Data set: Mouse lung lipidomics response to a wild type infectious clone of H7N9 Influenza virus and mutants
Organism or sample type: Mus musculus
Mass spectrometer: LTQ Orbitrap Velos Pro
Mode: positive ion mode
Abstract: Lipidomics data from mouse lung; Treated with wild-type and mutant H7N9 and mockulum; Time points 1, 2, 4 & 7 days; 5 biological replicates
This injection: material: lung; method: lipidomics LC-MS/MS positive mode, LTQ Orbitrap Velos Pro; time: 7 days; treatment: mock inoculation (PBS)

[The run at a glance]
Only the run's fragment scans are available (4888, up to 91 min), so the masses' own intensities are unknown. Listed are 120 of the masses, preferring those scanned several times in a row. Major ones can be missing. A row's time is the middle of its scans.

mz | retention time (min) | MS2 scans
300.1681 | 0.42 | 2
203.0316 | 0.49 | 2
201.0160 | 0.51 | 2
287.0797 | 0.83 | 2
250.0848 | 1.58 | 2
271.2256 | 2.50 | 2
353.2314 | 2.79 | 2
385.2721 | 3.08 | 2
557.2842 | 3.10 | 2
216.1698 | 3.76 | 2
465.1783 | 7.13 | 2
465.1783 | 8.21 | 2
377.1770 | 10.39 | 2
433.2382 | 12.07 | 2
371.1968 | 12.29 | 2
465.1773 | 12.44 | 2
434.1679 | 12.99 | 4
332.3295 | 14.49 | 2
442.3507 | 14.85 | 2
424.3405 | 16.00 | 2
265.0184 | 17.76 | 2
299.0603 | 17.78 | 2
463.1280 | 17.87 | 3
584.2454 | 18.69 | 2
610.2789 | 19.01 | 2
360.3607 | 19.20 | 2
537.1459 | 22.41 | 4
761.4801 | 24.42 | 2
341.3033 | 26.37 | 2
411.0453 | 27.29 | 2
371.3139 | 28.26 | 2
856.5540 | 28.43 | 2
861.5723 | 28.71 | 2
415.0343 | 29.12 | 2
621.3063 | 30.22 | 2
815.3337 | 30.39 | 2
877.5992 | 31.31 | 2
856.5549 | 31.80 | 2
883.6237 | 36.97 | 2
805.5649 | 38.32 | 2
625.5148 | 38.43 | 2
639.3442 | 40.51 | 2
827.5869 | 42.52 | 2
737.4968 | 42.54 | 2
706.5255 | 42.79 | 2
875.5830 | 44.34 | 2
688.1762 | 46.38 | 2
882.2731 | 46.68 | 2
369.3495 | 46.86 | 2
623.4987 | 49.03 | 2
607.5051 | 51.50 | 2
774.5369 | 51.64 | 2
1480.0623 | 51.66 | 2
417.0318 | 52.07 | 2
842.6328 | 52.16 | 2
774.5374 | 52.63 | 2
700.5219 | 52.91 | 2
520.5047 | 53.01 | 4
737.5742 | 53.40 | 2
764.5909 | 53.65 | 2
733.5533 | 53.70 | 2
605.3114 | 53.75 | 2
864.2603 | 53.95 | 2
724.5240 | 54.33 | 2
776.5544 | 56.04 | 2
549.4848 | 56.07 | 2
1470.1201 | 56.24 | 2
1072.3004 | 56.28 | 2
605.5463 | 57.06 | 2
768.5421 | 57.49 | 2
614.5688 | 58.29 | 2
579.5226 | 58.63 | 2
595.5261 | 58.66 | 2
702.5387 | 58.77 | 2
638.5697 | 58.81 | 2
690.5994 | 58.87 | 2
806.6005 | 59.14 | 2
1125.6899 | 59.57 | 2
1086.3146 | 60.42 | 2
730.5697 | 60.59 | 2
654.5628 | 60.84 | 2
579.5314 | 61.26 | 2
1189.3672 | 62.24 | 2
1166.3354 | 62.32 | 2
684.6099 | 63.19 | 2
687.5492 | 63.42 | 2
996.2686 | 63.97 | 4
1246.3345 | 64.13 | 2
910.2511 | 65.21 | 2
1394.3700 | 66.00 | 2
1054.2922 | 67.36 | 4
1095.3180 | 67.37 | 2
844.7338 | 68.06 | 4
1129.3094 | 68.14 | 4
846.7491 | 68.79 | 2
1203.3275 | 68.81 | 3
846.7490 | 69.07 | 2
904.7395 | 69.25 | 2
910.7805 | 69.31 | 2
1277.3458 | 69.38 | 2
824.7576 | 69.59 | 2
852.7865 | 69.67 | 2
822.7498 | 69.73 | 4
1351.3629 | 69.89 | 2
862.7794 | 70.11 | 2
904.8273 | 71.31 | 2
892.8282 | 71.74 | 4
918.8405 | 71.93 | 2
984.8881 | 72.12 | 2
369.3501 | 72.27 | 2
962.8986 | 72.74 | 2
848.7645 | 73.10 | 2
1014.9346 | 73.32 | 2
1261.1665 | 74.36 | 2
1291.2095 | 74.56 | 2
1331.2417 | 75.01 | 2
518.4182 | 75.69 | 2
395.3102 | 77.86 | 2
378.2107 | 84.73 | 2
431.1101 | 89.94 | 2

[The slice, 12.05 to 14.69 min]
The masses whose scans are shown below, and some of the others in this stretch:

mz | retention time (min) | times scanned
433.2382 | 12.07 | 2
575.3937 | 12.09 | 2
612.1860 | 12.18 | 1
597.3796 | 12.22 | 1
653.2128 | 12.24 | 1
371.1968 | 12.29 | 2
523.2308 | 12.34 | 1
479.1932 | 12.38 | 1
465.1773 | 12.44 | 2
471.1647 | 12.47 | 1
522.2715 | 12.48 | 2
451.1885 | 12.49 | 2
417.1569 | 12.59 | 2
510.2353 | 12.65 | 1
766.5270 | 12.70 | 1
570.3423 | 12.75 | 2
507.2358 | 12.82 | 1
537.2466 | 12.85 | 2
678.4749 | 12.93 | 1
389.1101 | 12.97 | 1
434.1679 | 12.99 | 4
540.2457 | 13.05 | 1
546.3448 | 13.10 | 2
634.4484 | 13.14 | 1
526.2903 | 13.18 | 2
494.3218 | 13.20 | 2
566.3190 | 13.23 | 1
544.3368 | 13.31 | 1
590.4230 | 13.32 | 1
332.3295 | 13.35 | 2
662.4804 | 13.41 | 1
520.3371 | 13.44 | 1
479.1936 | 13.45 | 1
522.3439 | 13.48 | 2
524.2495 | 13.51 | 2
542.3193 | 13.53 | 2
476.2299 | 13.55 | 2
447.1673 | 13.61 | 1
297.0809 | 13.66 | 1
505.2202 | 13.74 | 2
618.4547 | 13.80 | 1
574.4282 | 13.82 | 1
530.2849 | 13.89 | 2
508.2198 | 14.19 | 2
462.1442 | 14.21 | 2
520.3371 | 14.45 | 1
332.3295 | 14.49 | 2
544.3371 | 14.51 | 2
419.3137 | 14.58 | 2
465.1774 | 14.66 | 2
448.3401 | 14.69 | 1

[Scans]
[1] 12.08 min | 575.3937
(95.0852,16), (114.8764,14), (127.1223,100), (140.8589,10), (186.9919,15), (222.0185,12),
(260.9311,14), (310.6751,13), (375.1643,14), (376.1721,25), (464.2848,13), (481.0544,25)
By mass alone: 127.1223 C7H15N2+, 95.0852 C7H11+. Formula: undetermined. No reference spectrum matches.

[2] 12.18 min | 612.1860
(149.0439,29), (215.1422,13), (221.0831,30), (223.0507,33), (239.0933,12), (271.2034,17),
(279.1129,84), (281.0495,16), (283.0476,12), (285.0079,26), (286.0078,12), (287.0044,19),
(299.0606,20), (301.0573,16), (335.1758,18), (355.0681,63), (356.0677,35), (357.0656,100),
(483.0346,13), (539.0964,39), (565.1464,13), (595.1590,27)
Precursor loses NH3 to 595.1590. By mass alone: 149.0439 C5H9O5+. Formula: undetermined. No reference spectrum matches.

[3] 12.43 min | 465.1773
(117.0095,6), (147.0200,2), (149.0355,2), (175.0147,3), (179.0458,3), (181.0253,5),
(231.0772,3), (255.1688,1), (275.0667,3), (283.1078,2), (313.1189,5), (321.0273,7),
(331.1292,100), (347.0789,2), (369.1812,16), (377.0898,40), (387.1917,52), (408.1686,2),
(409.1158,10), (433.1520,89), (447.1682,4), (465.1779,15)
Precursor loses CH4O to 433.1520, C4H8 to 409.1158. Ranked ion formulas (unconfirmed): C20H35O8P2+, score 0.65. The first would be C20H34O8P2 as [M+H]+. If C20H35O8P2+: assigned ions: 447.1682 C20H33O7P2+, 433.1520 C19H31O7P2+, 409.1158 C16H27O8P2+, 377.0898 C15H23O7P2+, 369.1812 C19H30O5P+, 321.0273 C11H15O7P2+, 313.1189 C15H22O5P+, 181.0253 C5H10O5P+. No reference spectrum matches.

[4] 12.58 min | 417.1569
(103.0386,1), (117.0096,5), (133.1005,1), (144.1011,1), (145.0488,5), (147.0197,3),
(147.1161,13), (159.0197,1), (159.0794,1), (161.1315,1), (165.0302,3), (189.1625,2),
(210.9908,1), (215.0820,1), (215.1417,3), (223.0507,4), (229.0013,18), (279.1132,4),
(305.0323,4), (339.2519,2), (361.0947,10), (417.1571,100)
Tentatively CC(C)(C)c1ccc(OP2OCC3(COP(O)OC3)CO2)c(C(C)(C)C)c1 or a related isomer (C19H30O6P2, [M+H]+). Confidence 0.51.
Chance of each structure for C19H30O6P2 [M+H]+:
- CC(C)(C)c1ccc(OP2OCC3(COP(O)OC3)CO2)c(C(C)(C)C)c1, p=0.46
- something else, p=0.54
Peaks:
- 417.1571 precursor
- 361.0947 C15H23O6P2+ (loss of C4H8)
- 305.0323 C11H15O6P2+
- 279.1132 C15H20O3P+
- 229.0013 C5H11O6P2+
- 223.0507 C11H12O3P+
- 215.1417 C15H19O+
- 215.0820 C10H16O3P+
- 210.9908 C5H9O5P2+
- 189.1625 C14H21+
- 161.1315 C12H17+
- 159.0794 C11H11O+
- 159.0197 C6H8O3P+
- 147.1161 C11H15+
- 147.0197 C5H8O3P+
- 133.1005 C10H13+
- 103.0386 C4H7O3+

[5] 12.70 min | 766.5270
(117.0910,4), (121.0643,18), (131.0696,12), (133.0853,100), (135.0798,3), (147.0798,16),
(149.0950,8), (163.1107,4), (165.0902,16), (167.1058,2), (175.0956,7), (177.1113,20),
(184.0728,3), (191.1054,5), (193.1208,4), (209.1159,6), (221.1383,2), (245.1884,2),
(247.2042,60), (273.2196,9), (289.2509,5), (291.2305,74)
Tentatively CCCCCCCCCc1ccc(OCCOCCOCCOCCOCCOCCOCCOCCOCCOCCOCCOCCO)cc1 or a related isomer (C39H72O13, [M+NH4]+). Confidence 0.53. Likely class: Phenol ethers.
Chance of each structure for C39H72O13 [M+NH4]+:
- CCCCCCCCCc1ccc(OCCOCCOCCOCCOCCOCCOCCOCCOCCOCCOCCOCCO)cc1, p=0.23
- CCC(C)CCC(CC)c1ccc(OCCOCCOCCOCCOCCOCCOCCOCCOCCOCCOCCOCCO)cc1, p=0.04
- CCCCCCC(C)(C)c1ccc(OCCOCCOCCOCCOCCOCCOCCOCCOCCOCCOCCOCCO)cc1, p=0.03
- something else, p=0.70
Peaks:
- 291.2305 C19H31O2+
- 289.2509 C20H33O+
- 273.2196 C19H29O+
- 247.2042 C17H27O+
- 209.1159 C12H17O3+
- 191.1054 C12H15O2+
- 177.1113 C8H17O4+
- 175.0956 C8H15O4+
- 165.0902 C10H13O2+
- 163.1107 C11H15O+
- 149.0950 C10H13O+
- 147.0798 C10H11O+
- 133.0853 C6H13O3+
- 131.0696 C6H11O3+
- 121.0643 C8H9O+

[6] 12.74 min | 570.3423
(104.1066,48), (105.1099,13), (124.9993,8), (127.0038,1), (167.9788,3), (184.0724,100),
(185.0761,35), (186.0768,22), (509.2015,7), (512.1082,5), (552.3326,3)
A weak lead: LPC 22:6, C30H50NO7P, [M+H]+. The selected precursor is its M+2 isotope peak. Confidence 0.52.

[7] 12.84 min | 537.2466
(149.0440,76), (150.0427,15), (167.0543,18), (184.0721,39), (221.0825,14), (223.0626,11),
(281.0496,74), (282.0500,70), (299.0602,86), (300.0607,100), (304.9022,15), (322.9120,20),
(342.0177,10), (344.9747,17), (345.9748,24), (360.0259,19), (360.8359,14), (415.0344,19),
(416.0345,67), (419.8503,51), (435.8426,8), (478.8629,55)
By mass alone: 149.0440 C5H9O5+. Formula: undetermined. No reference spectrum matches.

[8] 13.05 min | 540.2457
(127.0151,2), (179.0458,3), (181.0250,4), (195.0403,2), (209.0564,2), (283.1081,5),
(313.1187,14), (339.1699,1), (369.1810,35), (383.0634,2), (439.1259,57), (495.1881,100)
Precursor loses C2H7N to 495.1881. Ranked ion formulas (unconfirmed): C23H44NO9P2+, score 0.38. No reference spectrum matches.

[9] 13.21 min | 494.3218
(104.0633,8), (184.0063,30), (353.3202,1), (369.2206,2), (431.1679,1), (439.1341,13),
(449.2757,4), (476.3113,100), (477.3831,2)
Tentative composition C24H49NO7P+. Confidence 0.50.
Peaks:
- 476.3113 C24H47NO6P+ (loss of H2O)

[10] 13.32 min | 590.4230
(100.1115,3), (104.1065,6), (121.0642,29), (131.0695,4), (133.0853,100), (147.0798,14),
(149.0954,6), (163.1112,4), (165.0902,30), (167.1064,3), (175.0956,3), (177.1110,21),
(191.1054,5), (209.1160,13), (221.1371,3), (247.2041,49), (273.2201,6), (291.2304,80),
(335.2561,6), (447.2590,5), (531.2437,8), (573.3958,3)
Tentatively CCCCCCCCCc1ccc(OCCOCCOCCOCCOCCOCCOCCOCCO)cc1 or a related isomer (C31H56O9, [M+NH4]+). Confidence 0.52.
Chance of each structure for C31H56O9 [M+NH4]+:
- CCCCCCCCCc1ccc(OCCOCCOCCOCCOCCOCCOCCOCCO)cc1, p=0.25
- CCCCCCC(C)(C)c1ccc(OCCOCCOCCOCCOCCOCCOCCOCCO)cc1, p=0.08
- CCCCC(CCCC)c1ccc(OCCOCCOCCOCCOCCOCCOCCOCCO)cc1, p=0.04
- CCC(C)CCC(CC)c1ccc(OCCOCCOCCOCCOCCOCCOCCOCCO)cc1, p=0.04
- something else, p=0.59
Peaks:
- 447.2590 C22H39O9+
- 291.2304 C19H31O2+
- 273.2201 C19H29O+
- 247.2041 C17H27O+
- 209.1160 C12H17O3+
- 191.1054 C12H15O2+
- 165.0902 C10H13O2+
- 149.0954 C10H13O+
- 147.0798 C10H11O+
- 131.0695 C6H11O3+
- 121.0642 C8H9O+

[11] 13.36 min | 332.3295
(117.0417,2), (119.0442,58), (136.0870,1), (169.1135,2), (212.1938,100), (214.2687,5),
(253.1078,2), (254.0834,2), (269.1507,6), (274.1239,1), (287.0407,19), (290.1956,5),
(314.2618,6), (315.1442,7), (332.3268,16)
Ion formula C23H42N+; adduct and structure open. This scan alone may not settle the call. Some main peaks are unassigned, so the spectrum may be mixed.

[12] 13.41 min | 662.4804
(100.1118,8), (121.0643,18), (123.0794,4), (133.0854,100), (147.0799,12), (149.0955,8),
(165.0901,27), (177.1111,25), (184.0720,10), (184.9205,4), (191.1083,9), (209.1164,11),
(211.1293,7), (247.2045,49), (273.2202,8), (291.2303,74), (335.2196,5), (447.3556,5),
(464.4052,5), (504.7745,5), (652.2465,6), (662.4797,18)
Ion C35H68NO10+, likely [M+NH4]+ of C35H64O10; structure open. Confidence 0.84.
Chance of each structure for C35H64O10 [M+NH4]+:
- CCCCCCCCCc1ccc(OCCOCCOCCOCCOCCOCCOCCOCCOCCOCC)cc1, p=0.18
- CCCCCCCCCCCc1ccc(OCCOCCOCCOCCOCCOCCOCCOCCOCCO)cc1 (in silico), p=0.04
- something else, p=0.78
Peaks:
- 662.4797 precursor
- 335.2196 C20H31O4+
- 291.2303 C19H31O2+
- 273.2202 C19H29O+
- 247.2045 C17H27O+
- 209.1164 C12H17O3+
- 165.0901 C10H13O2+
- 149.0955 C10H13O+
- 147.0799 C10H11O+
- 123.0794 C8H11O+
- 121.0643 C8H9O+

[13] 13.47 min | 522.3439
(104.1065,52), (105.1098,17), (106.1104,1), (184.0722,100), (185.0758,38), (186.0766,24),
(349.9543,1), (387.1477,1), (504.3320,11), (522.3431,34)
Likely the lipid LPC 18:2 (C26H50NO7P, [M+H]+). The selected precursor is its M+2 isotope peak. Confidence 0.77.

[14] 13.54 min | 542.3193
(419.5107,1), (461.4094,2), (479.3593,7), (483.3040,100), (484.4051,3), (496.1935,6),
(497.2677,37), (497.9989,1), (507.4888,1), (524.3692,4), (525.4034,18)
Ion formula C26H50NNaO7P+; adduct and structure open. This scan alone may not settle the call.

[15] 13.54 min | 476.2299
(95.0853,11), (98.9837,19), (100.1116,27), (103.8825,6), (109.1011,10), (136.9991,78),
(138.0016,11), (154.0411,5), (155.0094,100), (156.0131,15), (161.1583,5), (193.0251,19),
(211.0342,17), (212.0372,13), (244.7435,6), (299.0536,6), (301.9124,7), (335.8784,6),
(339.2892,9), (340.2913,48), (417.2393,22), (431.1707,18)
By mass alone: 109.1011 C8H13+, 100.1116 C6H14N+, 95.0853 C7H11+. Formula: undetermined. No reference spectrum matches.

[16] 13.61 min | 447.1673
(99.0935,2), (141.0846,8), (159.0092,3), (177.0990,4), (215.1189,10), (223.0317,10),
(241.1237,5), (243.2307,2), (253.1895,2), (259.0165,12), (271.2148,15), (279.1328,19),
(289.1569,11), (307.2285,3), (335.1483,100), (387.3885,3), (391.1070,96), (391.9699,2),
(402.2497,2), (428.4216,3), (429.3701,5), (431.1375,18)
Precursor loses C4H8 to 391.1070. Ranked ion formulas (unconfirmed): C21H27N4O5S+, score 0.52. The first would be C21H26N4O5S as [M+H]+. If C21H27N4O5S+: fragments: 431.1375 C20H23N4O5S+, 391.1070 C17H19N4O5S+, 335.1483 C19H19N4O2+, 279.1328 C14H19N2O4+, 271.2148 C18H27N2+, 259.0165 C12H7N2O3S+, 241.1237 C13H21O2S+, 223.0317 C13H7N2S+. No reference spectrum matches.

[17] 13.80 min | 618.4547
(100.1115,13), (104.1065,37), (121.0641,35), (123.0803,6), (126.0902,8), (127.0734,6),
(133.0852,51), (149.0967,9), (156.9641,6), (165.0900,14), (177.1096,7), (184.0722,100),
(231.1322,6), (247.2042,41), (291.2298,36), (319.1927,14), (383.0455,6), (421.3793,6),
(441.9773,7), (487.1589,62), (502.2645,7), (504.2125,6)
By mass alone: 133.0852 C6H13O3+, 123.0803 C8H11O+, 104.1065 C5H14NO+, 100.1115 C6H14N+. Commonly read as 133.0852 (polyethylene glycol unit), 104.1065 (choline), though other structures fit. Formula: undetermined. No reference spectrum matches.

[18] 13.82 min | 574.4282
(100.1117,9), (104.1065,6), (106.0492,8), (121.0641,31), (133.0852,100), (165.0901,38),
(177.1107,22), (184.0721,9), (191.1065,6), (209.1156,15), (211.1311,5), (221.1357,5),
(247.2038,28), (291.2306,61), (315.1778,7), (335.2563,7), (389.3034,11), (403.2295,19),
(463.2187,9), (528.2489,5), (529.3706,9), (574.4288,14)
Tentative composition C31H60NO8+. Confidence 0.56.
Peaks:
- 574.4288 precursor
- 529.3706 C29H53O8+ (loss of C2H7N)
- 403.2295 C20H35O8+
- 315.1778 C16H27O6+
- 291.2306 C19H31O2+
- 247.2038 C17H27O+
- 211.1311 C12H19O3+
- 209.1156 C12H17O3+
- 191.1065 C12H15O2+
- 165.0901 C10H13O2+
- 121.0641 C8H9O+

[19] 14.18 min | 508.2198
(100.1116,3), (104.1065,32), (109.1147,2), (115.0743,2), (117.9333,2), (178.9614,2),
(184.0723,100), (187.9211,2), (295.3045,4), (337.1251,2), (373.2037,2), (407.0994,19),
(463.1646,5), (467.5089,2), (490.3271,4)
By mass alone: 104.1065 C5H14NO+. Commonly read as 104.1065 (choline), though other structures fit. Ranked ion formulas (unconfirmed): C31H30N3O4+, score 0.28. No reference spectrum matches.

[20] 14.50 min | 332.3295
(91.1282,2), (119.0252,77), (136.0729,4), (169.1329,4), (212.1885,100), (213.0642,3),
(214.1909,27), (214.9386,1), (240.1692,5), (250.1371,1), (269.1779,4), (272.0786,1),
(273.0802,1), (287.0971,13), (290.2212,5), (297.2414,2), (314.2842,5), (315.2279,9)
Ion formula C23H42N+; adduct and structure open. This scan alone may not settle the call. Some main peaks are unassigned, so the spectrum may be mixed.

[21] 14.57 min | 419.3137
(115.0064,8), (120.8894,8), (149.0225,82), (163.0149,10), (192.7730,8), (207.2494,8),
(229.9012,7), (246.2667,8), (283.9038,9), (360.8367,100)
Tentative composition C26H43O4+. This scan alone may not settle the call.

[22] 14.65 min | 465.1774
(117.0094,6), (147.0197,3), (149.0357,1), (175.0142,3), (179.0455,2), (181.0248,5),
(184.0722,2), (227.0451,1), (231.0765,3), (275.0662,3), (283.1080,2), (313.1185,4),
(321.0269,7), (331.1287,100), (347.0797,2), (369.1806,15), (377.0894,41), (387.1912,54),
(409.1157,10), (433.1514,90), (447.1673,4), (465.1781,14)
Precursor loses CH4O to 433.1514. Ranked ion formulas (unconfirmed): C20H35O8P2+, score 0.58. The first would be C20H34O8P2 as [M+H]+. If C20H35O8P2+: fragment formulas: 447.1673 C20H33O7P2+, 433.1514 C19H31O7P2+, 409.1157 C16H27O8P2+, 377.0894 C15H23O7P2+, 369.1806 C19H30O5P+, 321.0269 C11H15O7P2+, 313.1185 C15H22O5P+, 181.0248 C5H10O5P+. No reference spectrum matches.

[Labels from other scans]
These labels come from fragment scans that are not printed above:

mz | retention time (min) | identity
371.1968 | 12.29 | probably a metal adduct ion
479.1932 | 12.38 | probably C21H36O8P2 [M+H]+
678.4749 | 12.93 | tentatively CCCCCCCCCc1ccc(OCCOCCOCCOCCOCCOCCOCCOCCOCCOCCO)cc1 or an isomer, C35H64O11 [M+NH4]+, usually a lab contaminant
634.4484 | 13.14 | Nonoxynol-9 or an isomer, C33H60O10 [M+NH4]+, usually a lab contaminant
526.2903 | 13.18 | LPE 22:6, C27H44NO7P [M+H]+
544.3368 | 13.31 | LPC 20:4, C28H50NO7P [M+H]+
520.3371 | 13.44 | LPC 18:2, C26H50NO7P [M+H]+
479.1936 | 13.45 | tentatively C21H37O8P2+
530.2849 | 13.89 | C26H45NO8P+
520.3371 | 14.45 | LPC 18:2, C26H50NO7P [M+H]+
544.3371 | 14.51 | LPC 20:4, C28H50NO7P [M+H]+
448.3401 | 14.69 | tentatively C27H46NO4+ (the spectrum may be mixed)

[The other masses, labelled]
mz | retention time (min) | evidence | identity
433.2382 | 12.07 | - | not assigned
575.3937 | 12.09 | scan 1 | not assigned
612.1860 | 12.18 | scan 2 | not assigned
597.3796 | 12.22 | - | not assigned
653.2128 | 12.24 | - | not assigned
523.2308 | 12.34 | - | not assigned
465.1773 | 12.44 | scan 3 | not assigned
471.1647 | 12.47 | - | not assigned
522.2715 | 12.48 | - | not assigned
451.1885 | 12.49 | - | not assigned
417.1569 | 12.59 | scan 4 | tentatively CC(C)(C)c1ccc(OP2OCC3(COP(O)OC3)CO2)c(C(C)(C)C)c1 or an isomer, C19H30O6P2 [M+H]+, usually a lab contaminant
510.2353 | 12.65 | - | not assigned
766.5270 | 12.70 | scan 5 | tentatively CCCCCCCCCc1ccc(OCCOCCOCCOCCOCCOCCOCCOCCOCCOCCOCCOCCO)cc1 or an isomer, C39H72O13 [M+NH4]+, usually a lab contaminant
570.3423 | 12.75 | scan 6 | perhaps an isotope peak of C30H51NO7P+
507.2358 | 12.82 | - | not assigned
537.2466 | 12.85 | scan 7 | not assigned
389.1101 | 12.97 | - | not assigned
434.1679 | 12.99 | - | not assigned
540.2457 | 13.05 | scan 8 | not assigned
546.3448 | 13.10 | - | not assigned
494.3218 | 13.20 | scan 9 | tentatively C24H49NO7P+
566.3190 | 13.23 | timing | probably [M+Na]+ of the molecule that gives 544.3368 (LPC 20:4)
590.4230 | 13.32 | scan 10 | tentatively CCCCCCCCCc1ccc(OCCOCCOCCOCCOCCOCCOCCOCCO)cc1 or an isomer, C31H56O9 [M+NH4]+, usually a lab contaminant
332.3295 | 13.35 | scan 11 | probably C23H42N+ (the spectrum may be mixed)
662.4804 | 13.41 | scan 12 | probably C35H64O10 [M+NH4]+
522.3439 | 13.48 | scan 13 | perhaps an isotope peak of C26H51NO7P+
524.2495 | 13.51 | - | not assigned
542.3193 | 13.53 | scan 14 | probably C26H50NNaO7P+
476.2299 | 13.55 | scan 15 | not assigned
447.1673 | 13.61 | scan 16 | not assigned
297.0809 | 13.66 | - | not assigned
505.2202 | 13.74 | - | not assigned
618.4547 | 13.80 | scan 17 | not assigned
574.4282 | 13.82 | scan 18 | tentatively C31H60NO8+
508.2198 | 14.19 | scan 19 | not assigned
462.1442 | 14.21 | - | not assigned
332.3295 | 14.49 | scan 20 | probably C23H42N+ (the spectrum may be mixed)
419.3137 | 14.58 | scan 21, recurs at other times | tentatively C26H43O4+ (perhaps background, or a peak's tail)
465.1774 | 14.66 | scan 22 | not assigned

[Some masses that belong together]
- At 13.31 min, 2 masses probably come from one molecule, LPC 20:4 (C28H50NO7P): 544.3368 [M+H]+ and 566.3190 [M+Na]+.